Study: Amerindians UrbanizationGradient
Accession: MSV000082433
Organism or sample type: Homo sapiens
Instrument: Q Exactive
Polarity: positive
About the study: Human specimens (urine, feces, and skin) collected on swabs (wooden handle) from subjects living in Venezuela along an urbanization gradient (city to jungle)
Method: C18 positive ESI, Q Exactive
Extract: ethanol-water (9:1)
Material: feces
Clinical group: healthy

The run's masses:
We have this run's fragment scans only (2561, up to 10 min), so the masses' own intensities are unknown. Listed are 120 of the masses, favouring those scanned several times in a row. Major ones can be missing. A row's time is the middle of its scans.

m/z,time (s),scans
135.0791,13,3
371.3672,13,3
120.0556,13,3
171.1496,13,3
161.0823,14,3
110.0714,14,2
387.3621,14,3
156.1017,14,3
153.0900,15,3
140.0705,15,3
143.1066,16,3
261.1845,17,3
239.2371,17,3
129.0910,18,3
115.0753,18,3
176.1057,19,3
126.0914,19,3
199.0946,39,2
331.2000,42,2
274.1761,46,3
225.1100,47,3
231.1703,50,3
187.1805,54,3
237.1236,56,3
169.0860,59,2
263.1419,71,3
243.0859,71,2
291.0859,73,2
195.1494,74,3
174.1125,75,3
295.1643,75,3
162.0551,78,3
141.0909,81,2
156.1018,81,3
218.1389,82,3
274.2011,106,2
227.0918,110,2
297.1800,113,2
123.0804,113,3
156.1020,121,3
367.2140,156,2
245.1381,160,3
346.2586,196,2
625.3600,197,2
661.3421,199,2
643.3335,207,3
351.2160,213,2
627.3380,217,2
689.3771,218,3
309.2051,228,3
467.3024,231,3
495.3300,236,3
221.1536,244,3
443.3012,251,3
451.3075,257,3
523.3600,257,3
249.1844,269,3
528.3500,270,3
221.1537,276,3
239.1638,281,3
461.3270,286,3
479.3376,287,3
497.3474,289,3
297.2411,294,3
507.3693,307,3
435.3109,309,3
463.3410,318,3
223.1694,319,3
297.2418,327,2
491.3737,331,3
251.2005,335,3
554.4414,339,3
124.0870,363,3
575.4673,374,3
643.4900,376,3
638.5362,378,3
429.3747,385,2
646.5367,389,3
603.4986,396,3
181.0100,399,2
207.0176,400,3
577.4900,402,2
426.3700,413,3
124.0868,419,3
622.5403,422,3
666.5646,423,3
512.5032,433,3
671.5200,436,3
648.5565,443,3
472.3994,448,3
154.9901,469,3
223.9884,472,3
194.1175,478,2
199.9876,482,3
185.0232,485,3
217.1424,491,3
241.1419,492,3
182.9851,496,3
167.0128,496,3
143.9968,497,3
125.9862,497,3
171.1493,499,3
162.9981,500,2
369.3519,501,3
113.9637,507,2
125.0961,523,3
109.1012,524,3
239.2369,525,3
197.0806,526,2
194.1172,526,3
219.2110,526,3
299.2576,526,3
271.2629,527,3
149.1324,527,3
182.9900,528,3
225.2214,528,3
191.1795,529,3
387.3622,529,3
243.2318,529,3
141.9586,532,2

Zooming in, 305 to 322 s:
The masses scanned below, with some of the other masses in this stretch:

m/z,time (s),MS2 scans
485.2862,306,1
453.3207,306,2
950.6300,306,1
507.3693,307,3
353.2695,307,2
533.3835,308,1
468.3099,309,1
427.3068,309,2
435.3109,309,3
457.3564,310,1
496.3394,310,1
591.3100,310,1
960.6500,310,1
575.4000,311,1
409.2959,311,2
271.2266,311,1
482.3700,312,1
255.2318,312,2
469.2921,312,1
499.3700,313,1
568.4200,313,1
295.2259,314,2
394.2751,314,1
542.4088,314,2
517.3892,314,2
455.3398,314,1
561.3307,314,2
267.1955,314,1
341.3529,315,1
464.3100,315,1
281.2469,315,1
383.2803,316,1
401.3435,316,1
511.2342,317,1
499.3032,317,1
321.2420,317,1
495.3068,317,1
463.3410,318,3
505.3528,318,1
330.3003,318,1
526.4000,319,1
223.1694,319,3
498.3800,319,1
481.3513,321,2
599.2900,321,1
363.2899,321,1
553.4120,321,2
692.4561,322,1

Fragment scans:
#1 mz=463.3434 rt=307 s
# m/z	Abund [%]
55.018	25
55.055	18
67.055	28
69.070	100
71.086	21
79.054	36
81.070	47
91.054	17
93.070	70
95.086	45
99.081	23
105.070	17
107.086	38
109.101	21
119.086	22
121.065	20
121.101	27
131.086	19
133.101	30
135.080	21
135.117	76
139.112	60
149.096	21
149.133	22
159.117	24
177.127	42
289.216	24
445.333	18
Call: Composition C28H47O5+; not identified further.
Assigned peaks: 55.018 C3H3O+; 55.055 C4H7+; 67.055 C5H7+; 69.070 C5H9+; 71.086 C5H11+; 79.054 C6H7+; 81.070 C6H9+; 91.054 C7H7+; 93.070 C7H9+; 95.086 C7H11+; 99.081 C6H11O+; 105.070 C8H9+; 107.086 C8H11+; 109.101 C8H13+; 119.086 C9H11+; 121.065 C8H9O+; 131.086 C10H11+; 135.080 C9H11O+; 139.112 C9H15O+; 149.096 C10H13O+; 149.133 C11H17+; 159.117 C12H15+; 177.127 C12H17O+; 289.216 C19H29O2+; 445.333 C28H45O4+ (H2O lost)

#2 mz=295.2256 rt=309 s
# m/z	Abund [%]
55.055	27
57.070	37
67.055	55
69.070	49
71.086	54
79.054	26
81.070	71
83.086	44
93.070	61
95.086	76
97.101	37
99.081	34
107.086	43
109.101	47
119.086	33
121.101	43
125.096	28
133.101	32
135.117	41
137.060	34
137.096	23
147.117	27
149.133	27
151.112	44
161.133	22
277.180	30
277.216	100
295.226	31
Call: Composition C18H31O3+; not identified further.
Assigned peaks: 55.055 C4H7+; 57.070 C4H9+; 67.055 C5H7+; 69.070 C5H9+; 71.086 C5H11+; 79.054 C6H7+; 81.070 C6H9+; 83.086 C6H11+; 93.070 C7H9+; 95.086 C7H11+; 97.101 C7H13+; 99.081 C6H11O+; 107.086 C8H11+; 109.101 C8H13+; 119.086 C9H11+; 125.096 C8H13O+; 137.060 C8H9O2+; 137.096 C9H13O+; 147.117 C11H15+; 149.133 C11H17+; 151.112 C10H15O+; 161.133 C12H17+; 277.216 C18H29O2+ (H2O lost); 295.226 precursor

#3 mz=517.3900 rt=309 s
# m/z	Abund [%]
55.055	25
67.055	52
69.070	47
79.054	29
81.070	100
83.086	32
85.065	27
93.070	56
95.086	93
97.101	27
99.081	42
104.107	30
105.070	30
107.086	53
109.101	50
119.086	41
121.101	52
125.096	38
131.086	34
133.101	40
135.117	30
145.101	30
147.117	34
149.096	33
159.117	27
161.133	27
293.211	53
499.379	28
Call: Composition C32H53O5+; not identified further.
Assigned peaks: 55.055 C4H7+; 67.055 C5H7+; 69.070 C5H9+; 79.054 C6H7+; 81.070 C6H9+; 83.086 C6H11+; 85.065 C5H9O+; 93.070 C7H9+; 95.086 C7H11+; 97.101 C7H13+; 99.081 C6H11O+; 105.070 C8H9+; 107.086 C8H11+; 109.101 C8H13+; 119.086 C9H11+; 125.096 C8H13O+; 131.086 C10H11+; 145.101 C11H13+; 147.117 C11H15+; 149.096 C10H13O+; 159.117 C12H15+; 161.133 C12H17+; 293.211 C18H29O3+; 499.379 C32H51O4+ (H2O lost)

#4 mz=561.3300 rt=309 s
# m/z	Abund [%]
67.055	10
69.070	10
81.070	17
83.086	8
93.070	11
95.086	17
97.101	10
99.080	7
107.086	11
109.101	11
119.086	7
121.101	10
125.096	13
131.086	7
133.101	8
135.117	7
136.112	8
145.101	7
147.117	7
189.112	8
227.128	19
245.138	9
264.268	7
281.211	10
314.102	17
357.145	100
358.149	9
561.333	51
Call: Low-mass fragments fit 147.117 C11H15+, 145.101 C11H13+, 136.112 C9H14N+, 131.086 C10H11+, 119.086 C9H11+, 109.101 C8H13+, 107.086 C8H11+, 97.101 C7H13+, 95.086 C7H11+, 93.070 C7H9+, 83.086 C6H11+, 81.070 C6H9+, 69.070 C5H9+, 67.055 C5H7+.

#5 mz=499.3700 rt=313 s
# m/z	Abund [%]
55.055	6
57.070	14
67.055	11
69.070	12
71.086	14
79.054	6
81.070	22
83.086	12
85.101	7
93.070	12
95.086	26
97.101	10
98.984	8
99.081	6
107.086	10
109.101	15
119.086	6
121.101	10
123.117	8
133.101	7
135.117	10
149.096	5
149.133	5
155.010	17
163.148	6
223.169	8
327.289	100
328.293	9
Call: Low-mass fragments fit 163.148 C12H19+, 149.133 C11H17+, 123.117 C9H15+, 119.086 C9H11+, 109.101 C8H13+, 107.086 C8H11+, 97.101 C7H13+, 95.086 C7H11+, 93.070 C7H9+, 85.101 C6H13+, 83.086 C6H11+, 81.070 C6H9+, 79.054 C6H7+, 71.086 C5H11+, 69.070 C5H9+, 67.055 C5H7+, 57.070 C4H9+, 55.055 C4H7+.

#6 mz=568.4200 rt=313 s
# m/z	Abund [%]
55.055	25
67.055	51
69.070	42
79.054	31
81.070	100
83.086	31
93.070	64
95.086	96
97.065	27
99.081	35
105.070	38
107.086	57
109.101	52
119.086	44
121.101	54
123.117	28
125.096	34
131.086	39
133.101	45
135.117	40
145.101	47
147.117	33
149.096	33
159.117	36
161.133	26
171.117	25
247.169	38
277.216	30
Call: Tentative composition C32H58NO7+.
Assigned peaks: 55.055 C4H7+; 67.055 C5H7+; 69.070 C5H9+; 79.054 C6H7+; 81.070 C6H9+; 83.086 C6H11+; 93.070 C7H9+; 95.086 C7H11+; 97.065 C6H9O+; 99.081 C6H11O+; 105.070 C8H9+; 107.086 C8H11+; 109.101 C8H13+; 119.086 C9H11+; 123.117 C9H15+; 125.096 C8H13O+; 131.086 C10H11+; 145.101 C11H13+; 147.117 C11H15+; 149.096 C10H13O+; 159.117 C12H15+; 161.133 C12H17+; 171.117 C13H15+; 247.169 C16H23O2+; 277.216 C18H29O2+

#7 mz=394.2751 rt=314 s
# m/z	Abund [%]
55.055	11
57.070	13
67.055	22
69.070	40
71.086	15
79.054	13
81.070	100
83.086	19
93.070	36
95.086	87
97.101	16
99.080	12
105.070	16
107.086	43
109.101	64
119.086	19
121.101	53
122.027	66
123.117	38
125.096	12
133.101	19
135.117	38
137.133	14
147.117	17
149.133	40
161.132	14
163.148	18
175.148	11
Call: Tentatively S-geranylgeranyl-cysteine, CC(C)=CCCC(C)=CCCC(C)=CCCC(C)=CCSCC(N)C(=O)O (C23H39NO2S, [M+H]+). Class: Prenol lipids.
Assigned peaks: 55.055 C4H7+; 57.070 C4H9+; 67.055 C5H7+; 69.070 C5H9+; 71.086 C5H11+; 79.054 C6H7+; 81.070 C6H9+; 83.086 C6H11+; 93.070 C7H9+; 95.086 C7H11+; 97.101 C7H13+; 99.080 C6H11O+; 105.070 C8H9+; 107.086 C8H11+; 109.101 C8H13+; 119.086 C9H11+; 122.027 C3H8NO2S+; 123.117 C9H15+; 125.096 C8H13O+; 137.133 C10H17+; 147.117 C11H15+; 149.133 C11H17+; 161.132 C12H17+; 163.148 C12H19+; 175.148 C13H19+
Candidates for C23H39NO2S [M+H]+, with the chance of each: S-geranylgeranyl-cysteine, CC(C)=CCCC(C)=CCCC(C)=CCCC(C)=CCSCC(N)C(=O)O (0.57); CC(C)=CCCC(C)=CCC(C=C(C)CCC=C(C)C)SCC(N)C(=O)O (0.06); CC(C)=CCCC(C)=CCCC(C)=CCCC(C)=CCNC(CS)C(=O)O (0.05); CC(C)=CCCC(C)=CCCC(C)=CCCC(C)=CCOC(=O)C(N)CS (0.03); not listed (0.29)

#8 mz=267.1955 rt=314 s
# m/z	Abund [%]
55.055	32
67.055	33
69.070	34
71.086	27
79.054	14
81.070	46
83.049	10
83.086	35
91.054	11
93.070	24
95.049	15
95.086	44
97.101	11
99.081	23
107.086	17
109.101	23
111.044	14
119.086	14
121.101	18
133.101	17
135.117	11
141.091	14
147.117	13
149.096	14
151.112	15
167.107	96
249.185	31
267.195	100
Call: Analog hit: FA 18:3;O2 | [M+H-H2O]+ | delta -26.0157 | -C2H2. That gives C16H27O3+. The scaffold is a hypothesis.
Assigned peaks: 55.055 C4H7+; 67.055 C5H7+; 69.070 C5H9+; 71.086 C5H11+; 79.054 C6H7+; 81.070 C6H9+; 83.049 C5H7O+; 83.086 C6H11+; 91.054 C7H7+; 93.070 C7H9+; 95.049 C6H7O+; 95.086 C7H11+; 97.101 C7H13+; 99.081 C6H11O+; 107.086 C8H11+; 109.101 C8H13+; 119.086 C9H11+; 147.117 C11H15+; 149.096 C10H13O+; 151.112 C10H15O+; 249.185 C16H25O2+ (H2O lost); 267.195 precursor

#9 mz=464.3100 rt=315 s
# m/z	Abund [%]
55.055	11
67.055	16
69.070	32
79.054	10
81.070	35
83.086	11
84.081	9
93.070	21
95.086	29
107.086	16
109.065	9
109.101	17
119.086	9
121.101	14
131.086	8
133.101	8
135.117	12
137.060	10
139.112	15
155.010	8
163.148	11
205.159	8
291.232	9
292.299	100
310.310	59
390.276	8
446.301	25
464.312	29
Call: Tentatively the lipid LPE O-18:2 (C23H46NO6P, [M+H]+). A better scan would help confirm this.
Assigned peaks: 55.055 C4H7+; 67.055 C5H7+; 69.070 C5H9+; 79.054 C6H7+; 81.070 C6H9+; 83.086 C6H11+; 84.081 C5H10N+; 93.070 C7H9+; 95.086 C7H11+; 107.086 C8H11+; 109.065 C7H9O+; 109.101 C8H13+; 119.086 C9H11+; 131.086 C10H11+; 137.060 C8H9O2+; 139.112 C9H15O+; 155.010 C3H8O5P+; 163.148 C12H19+; 205.159 C14H21O+; 292.299 C20H38N+; 310.310 C20H40NO+; 390.276 C20H41NO4P+ (C3H6O2 lost); 446.301 C23H45NO5P+ (H2O lost); 464.312 precursor

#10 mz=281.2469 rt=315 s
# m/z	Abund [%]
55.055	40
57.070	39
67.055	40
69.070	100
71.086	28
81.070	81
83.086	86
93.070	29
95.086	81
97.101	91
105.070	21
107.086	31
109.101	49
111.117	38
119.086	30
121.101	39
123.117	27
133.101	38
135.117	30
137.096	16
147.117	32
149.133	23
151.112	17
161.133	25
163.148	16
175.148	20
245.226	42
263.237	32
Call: Composition C18H33O2+; not identified further. Class: Fatty Acyls.
Assigned peaks: 55.055 C4H7+; 57.070 C4H9+; 67.055 C5H7+; 69.070 C5H9+; 71.086 C5H11+; 81.070 C6H9+; 83.086 C6H11+; 93.070 C7H9+; 95.086 C7H11+; 97.101 C7H13+; 105.070 C8H9+; 107.086 C8H11+; 109.101 C8H13+; 111.117 C8H15+; 119.086 C9H11+; 123.117 C9H15+; 137.096 C9H13O+; 147.117 C11H15+; 149.133 C11H17+; 151.112 C10H15O+; 163.148 C12H19+; 245.226 C18H29+ (2 H2O lost); 263.237 C18H31O+ (H2O lost)

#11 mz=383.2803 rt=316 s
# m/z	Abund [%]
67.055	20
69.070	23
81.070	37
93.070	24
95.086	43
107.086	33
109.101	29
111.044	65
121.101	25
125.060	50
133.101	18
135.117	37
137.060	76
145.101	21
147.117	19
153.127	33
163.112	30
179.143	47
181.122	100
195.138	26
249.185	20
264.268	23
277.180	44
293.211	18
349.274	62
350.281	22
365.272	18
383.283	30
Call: C22H39O5+; most likely C22H38O5 as [M+H]+. No structure assigned.
Assigned peaks: 67.055 C5H7+; 69.070 C5H9+; 81.070 C6H9+; 93.070 C7H9+; 95.086 C7H11+; 107.086 C8H11+; 109.101 C8H13+; 111.044 C6H7O2+; 125.060 C7H9O2+; 137.060 C8H9O2+; 145.101 C11H13+; 147.117 C11H15+; 153.127 C10H17O+; 163.112 C11H15O+; 179.143 C12H19O+; 181.122 C11H17O2+; 195.138 C12H19O2+; 249.185 C16H25O2+; 293.211 C18H29O3+ (C4H10O2 lost); 383.283 precursor

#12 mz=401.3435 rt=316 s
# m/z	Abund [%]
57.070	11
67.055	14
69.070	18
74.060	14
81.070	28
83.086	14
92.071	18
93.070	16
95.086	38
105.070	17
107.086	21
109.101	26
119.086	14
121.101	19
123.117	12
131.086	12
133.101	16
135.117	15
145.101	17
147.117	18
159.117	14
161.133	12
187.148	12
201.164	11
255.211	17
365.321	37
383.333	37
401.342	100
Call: C27H45O2+; most likely C27H44O2 as [M+H]+. No structure assigned. Class: Steroids and steroid derivatives.
Assigned peaks: 57.070 C4H9+; 67.055 C5H7+; 69.070 C5H9+; 81.070 C6H9+; 83.086 C6H11+; 93.070 C7H9+; 95.086 C7H11+; 105.070 C8H9+; 107.086 C8H11+; 109.101 C8H13+; 119.086 C9H11+; 123.117 C9H15+; 131.086 C10H11+; 145.101 C11H13+; 147.117 C11H15+; 159.117 C12H15+; 161.133 C12H17+; 187.148 C14H19+; 201.164 C15H21+; 255.211 C19H27+; 365.321 C27H41+ (2 H2O lost); 383.333 C27H43O+ (H2O lost); 401.342 precursor
Candidates for C27H44O2 [M+H]+, with the chance of each: cholesta-5,7-dien-3beta,25-diol, CC(CCCC(C)(C)O)C1CCC2C3=CC=C4CC(O)CCC4(C)C3CCC21C (0.10); Colestolone, CC(C)CCCC(C)C1CC(=O)C2=C3CCC4CC(O)CCC4(C)C3CCC21C (0.06); CC(C)CC=CC(CO)C1CCC2C3CC=C4CC(O)CCC4(C)C3CCC12C (0.06); Calcidiol, C=C1CCC(O)CC1=CC=C1CCCC2(C)C1CCC2C(C)CCCC(C)(C)O (0.04); alfacalcidol, C=C1C(=CC=C2CCCC3(C)C2CCC3C(C)CCCC(C)C)CC(O)CC1O (0.04); not listed (0.70)

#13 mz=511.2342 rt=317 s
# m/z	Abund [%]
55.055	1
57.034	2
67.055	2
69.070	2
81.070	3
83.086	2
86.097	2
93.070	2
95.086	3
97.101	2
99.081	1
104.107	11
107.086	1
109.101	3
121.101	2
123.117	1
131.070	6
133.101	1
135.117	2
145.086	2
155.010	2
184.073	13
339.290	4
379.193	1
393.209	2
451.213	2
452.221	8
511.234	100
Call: Precursor loses C2H4O2 to 451.213, C5H8O4 to 379.193. Low-mass fragments fit 123.117 C9H15+, 109.101 C8H13+, 107.086 C8H11+, 104.107 C5H14NO+, 97.101 C7H13+, 95.086 C7H11+, 93.070 C7H9+, 86.097 C5H12N+, 83.086 C6H11+, 81.070 C6H9+, 69.070 C5H9+, 67.055 C5H7+, 57.034 C3H5O+, 55.055 C4H7+. Candidate ion formulas, none certain: C30H31N4O4+, score 0.15.

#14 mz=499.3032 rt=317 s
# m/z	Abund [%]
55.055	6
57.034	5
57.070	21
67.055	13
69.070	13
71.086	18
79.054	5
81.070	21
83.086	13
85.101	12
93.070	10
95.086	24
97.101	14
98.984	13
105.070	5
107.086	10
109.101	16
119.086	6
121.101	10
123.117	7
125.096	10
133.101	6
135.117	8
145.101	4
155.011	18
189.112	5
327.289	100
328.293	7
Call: Tentatively the lipid LPG 17:0 (C23H47O9P, [M+H]+).
Assigned peaks: 55.055 C4H7+; 57.034 C3H5O+; 57.070 C4H9+; 67.055 C5H7+; 69.070 C5H9+; 71.086 C5H11+; 79.054 C6H7+; 81.070 C6H9+; 83.086 C6H11+; 85.101 C6H13+; 93.070 C7H9+; 95.086 C7H11+; 97.101 C7H13+; 98.984 H4O4P+; 105.070 C8H9+; 107.086 C8H11+; 109.101 C8H13+; 119.086 C9H11+; 123.117 C9H15+; 125.096 C8H13O+; 145.101 C11H13+; 155.011 C3H8O5P+; 189.112 C9H17O4+; 327.289 C20H39O3+

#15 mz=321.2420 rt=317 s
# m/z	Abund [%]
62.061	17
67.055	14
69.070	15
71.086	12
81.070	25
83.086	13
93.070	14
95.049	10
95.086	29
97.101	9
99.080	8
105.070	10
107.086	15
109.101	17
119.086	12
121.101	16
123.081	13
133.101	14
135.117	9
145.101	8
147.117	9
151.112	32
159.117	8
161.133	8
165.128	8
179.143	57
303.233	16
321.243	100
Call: C18H34NaO3+; most likely C18H34O3 as [M+Na]+. No structure assigned. Class: Fatty Acyls. Another ion of the same compound would help confirm this.
Assigned peaks: 67.055 C5H7+; 69.070 C5H9+; 71.086 C5H11+; 81.070 C6H9+; 83.086 C6H11+; 93.070 C7H9+; 95.049 C6H7O+; 95.086 C7H11+; 97.101 C7H13+; 99.080 C6H11O+; 105.070 C8H9+; 107.086 C8H11+; 109.101 C8H13+; 119.086 C9H11+; 123.081 C8H11O+; 145.101 C11H13+; 147.117 C11H15+; 151.112 C10H15O+; 159.117 C12H15+; 161.133 C12H17+; 165.128 C11H17O+; 179.143 C12H19O+; 321.243 precursor

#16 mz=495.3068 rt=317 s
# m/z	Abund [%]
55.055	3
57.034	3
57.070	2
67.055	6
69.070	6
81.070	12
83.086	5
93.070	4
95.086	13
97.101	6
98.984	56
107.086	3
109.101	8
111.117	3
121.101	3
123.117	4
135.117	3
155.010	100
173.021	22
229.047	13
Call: C24H48O8P+; most likely C24H47O8P as [M+H]+. No structure assigned. Class: Glycerophospholipids.
Assigned peaks: 67.055 C5H7+; 69.070 C5H9+; 81.070 C6H9+; 83.086 C6H11+; 95.086 C7H11+; 97.101 C7H13+; 98.984 H4O4P+; 109.101 C8H13+; 155.010 C3H8O5P+; 173.021 C3H10O6P+; 229.047 C6H14O7P+

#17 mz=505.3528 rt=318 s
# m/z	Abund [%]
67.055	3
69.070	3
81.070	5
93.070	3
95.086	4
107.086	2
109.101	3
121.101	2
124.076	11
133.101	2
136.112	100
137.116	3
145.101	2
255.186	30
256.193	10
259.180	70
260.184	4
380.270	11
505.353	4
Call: Low-mass fragments fit 136.112 C9H14N+. Candidate ion formulas, none certain: C31H45N4O2+, score 0.18.

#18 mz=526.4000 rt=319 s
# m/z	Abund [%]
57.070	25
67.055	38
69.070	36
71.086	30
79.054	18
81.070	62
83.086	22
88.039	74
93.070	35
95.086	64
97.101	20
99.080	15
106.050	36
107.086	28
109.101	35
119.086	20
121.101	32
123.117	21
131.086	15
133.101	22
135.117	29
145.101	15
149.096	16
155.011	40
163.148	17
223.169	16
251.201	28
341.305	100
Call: Low-mass fragments fit 163.148 C12H19+, 145.101 C11H13+, 131.086 C10H11+, 123.117 C9H15+, 119.086 C9H11+, 109.101 C8H13+, 107.086 C8H11+, 106.050 C3H8NO3+, 97.101 C7H13+, 95.086 C7H11+, 93.070 C7H9+, 88.039 C3H6NO2+, 83.086 C6H11+, 81.070 C6H9+, 79.054 C6H7+, 71.086 C5H11+, 69.070 C5H9+, 67.055 C5H7+, 57.070 C4H9+.

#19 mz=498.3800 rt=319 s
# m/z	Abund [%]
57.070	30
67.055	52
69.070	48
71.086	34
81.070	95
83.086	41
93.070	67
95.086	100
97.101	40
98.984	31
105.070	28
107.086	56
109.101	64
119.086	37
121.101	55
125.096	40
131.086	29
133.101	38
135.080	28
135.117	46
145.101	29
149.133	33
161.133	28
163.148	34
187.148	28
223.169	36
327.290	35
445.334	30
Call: C28H52NO6+; most likely C28H48O6 as [M+NH4]+. No structure assigned.
Assigned peaks: 57.070 C4H9+; 67.055 C5H7+; 69.070 C5H9+; 71.086 C5H11+; 81.070 C6H9+; 83.086 C6H11+; 93.070 C7H9+; 95.086 C7H11+; 97.101 C7H13+; 105.070 C8H9+; 107.086 C8H11+; 109.101 C8H13+; 119.086 C9H11+; 125.096 C8H13O+; 131.086 C10H11+; 135.080 C9H11O+; 145.101 C11H13+; 149.133 C11H17+; 161.133 C12H17+; 163.148 C12H19+; 187.148 C14H19+; 223.169 C14H23O2+; 327.290 C20H39O3+; 445.334 C28H45O4+ (2 H2O + NH3 lost)

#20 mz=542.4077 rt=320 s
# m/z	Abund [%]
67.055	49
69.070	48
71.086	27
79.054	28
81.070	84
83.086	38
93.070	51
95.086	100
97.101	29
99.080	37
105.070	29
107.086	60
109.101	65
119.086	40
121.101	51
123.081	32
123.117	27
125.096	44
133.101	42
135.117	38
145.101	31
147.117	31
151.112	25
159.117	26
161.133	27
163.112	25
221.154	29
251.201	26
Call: C30H56NO7+; most likely C30H52O7 as [M+NH4]+. No structure assigned.
Assigned peaks: 67.055 C5H7+; 69.070 C5H9+; 71.086 C5H11+; 79.054 C6H7+; 81.070 C6H9+; 83.086 C6H11+; 93.070 C7H9+; 95.086 C7H11+; 97.101 C7H13+; 99.080 C6H11O+; 105.070 C8H9+; 107.086 C8H11+; 109.101 C8H13+; 119.086 C9H11+; 123.081 C8H11O+; 123.117 C9H15+; 125.096 C8H13O+; 145.101 C11H13+; 147.117 C11H15+; 151.112 C10H15O+; 159.117 C12H15+; 161.133 C12H17+; 163.112 C11H15O+; 221.154 C14H21O2+; 251.201 C16H27O2+
Candidates for C30H52O7 [M+NH4]+, with the chance of each: Cubensic acid, CCC(C)CC(C=C(C)C(O)C(C)C=CC(O)C(C)C=CC(O)C(C)C=C(C)C(O)C(C)C(=O)O)CO (0.12); C=CC(C=C(O)C(O)C(C)C=CC(O)C(C)CCC(O)C(C)C=C(C)C(O)C(C)C(=O)O)CC(C)CC (0.12); not listed (0.76)

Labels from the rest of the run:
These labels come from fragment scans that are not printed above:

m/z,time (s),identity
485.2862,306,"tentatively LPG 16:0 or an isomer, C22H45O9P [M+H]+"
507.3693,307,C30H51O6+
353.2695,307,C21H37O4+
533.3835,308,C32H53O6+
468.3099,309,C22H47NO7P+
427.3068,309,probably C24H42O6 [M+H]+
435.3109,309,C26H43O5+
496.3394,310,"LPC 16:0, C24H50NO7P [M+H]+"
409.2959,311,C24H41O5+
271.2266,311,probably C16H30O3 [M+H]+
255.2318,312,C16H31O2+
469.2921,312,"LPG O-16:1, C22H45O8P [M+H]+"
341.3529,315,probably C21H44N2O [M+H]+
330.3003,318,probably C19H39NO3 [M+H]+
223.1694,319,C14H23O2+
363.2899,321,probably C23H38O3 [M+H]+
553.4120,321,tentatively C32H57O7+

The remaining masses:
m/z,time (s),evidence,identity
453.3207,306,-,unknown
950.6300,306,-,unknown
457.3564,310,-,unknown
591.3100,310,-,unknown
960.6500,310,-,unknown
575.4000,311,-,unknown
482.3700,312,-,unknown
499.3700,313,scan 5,unknown
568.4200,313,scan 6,tentatively C32H58NO7+
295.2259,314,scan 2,C18H31O3+
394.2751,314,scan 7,"tentatively S-geranylgeranyl-cysteine, C23H39NO2S [M+H]+"
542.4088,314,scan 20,probably C30H52O7 [M+NH4]+
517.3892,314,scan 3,C32H53O5+
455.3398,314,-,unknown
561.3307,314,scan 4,unknown
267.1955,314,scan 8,C16H27O3+
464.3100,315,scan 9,"tentatively LPE O-18:2, C23H46NO6P [M+H]+"
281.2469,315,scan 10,C18H33O2+
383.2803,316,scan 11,probably C22H38O5 [M+H]+
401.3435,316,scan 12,probably C27H44O2 [M+H]+
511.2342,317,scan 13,unknown
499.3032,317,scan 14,"tentatively LPG 17:0, C23H47O9P [M+H]+"
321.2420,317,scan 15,probably C18H34O3 [M+Na]+
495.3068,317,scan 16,probably C24H47O8P [M+H]+
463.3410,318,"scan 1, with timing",probably [M+H-H2O]+ of the molecule that gives 498.3800 (C28H48O6)
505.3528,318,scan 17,unknown
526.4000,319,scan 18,unknown
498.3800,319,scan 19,probably C28H48O6 [M+NH4]+
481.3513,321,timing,probably [M+H]+ of the molecule that gives 498.3800 (C28H48O6)
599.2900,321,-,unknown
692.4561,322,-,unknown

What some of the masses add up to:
- At 319 s, 3 masses probably come from one molecule, C28H48O6: 498.3800 [M+NH4]+, 481.3513 [M+H]+ and 463.3410 [M+H-H2O]+.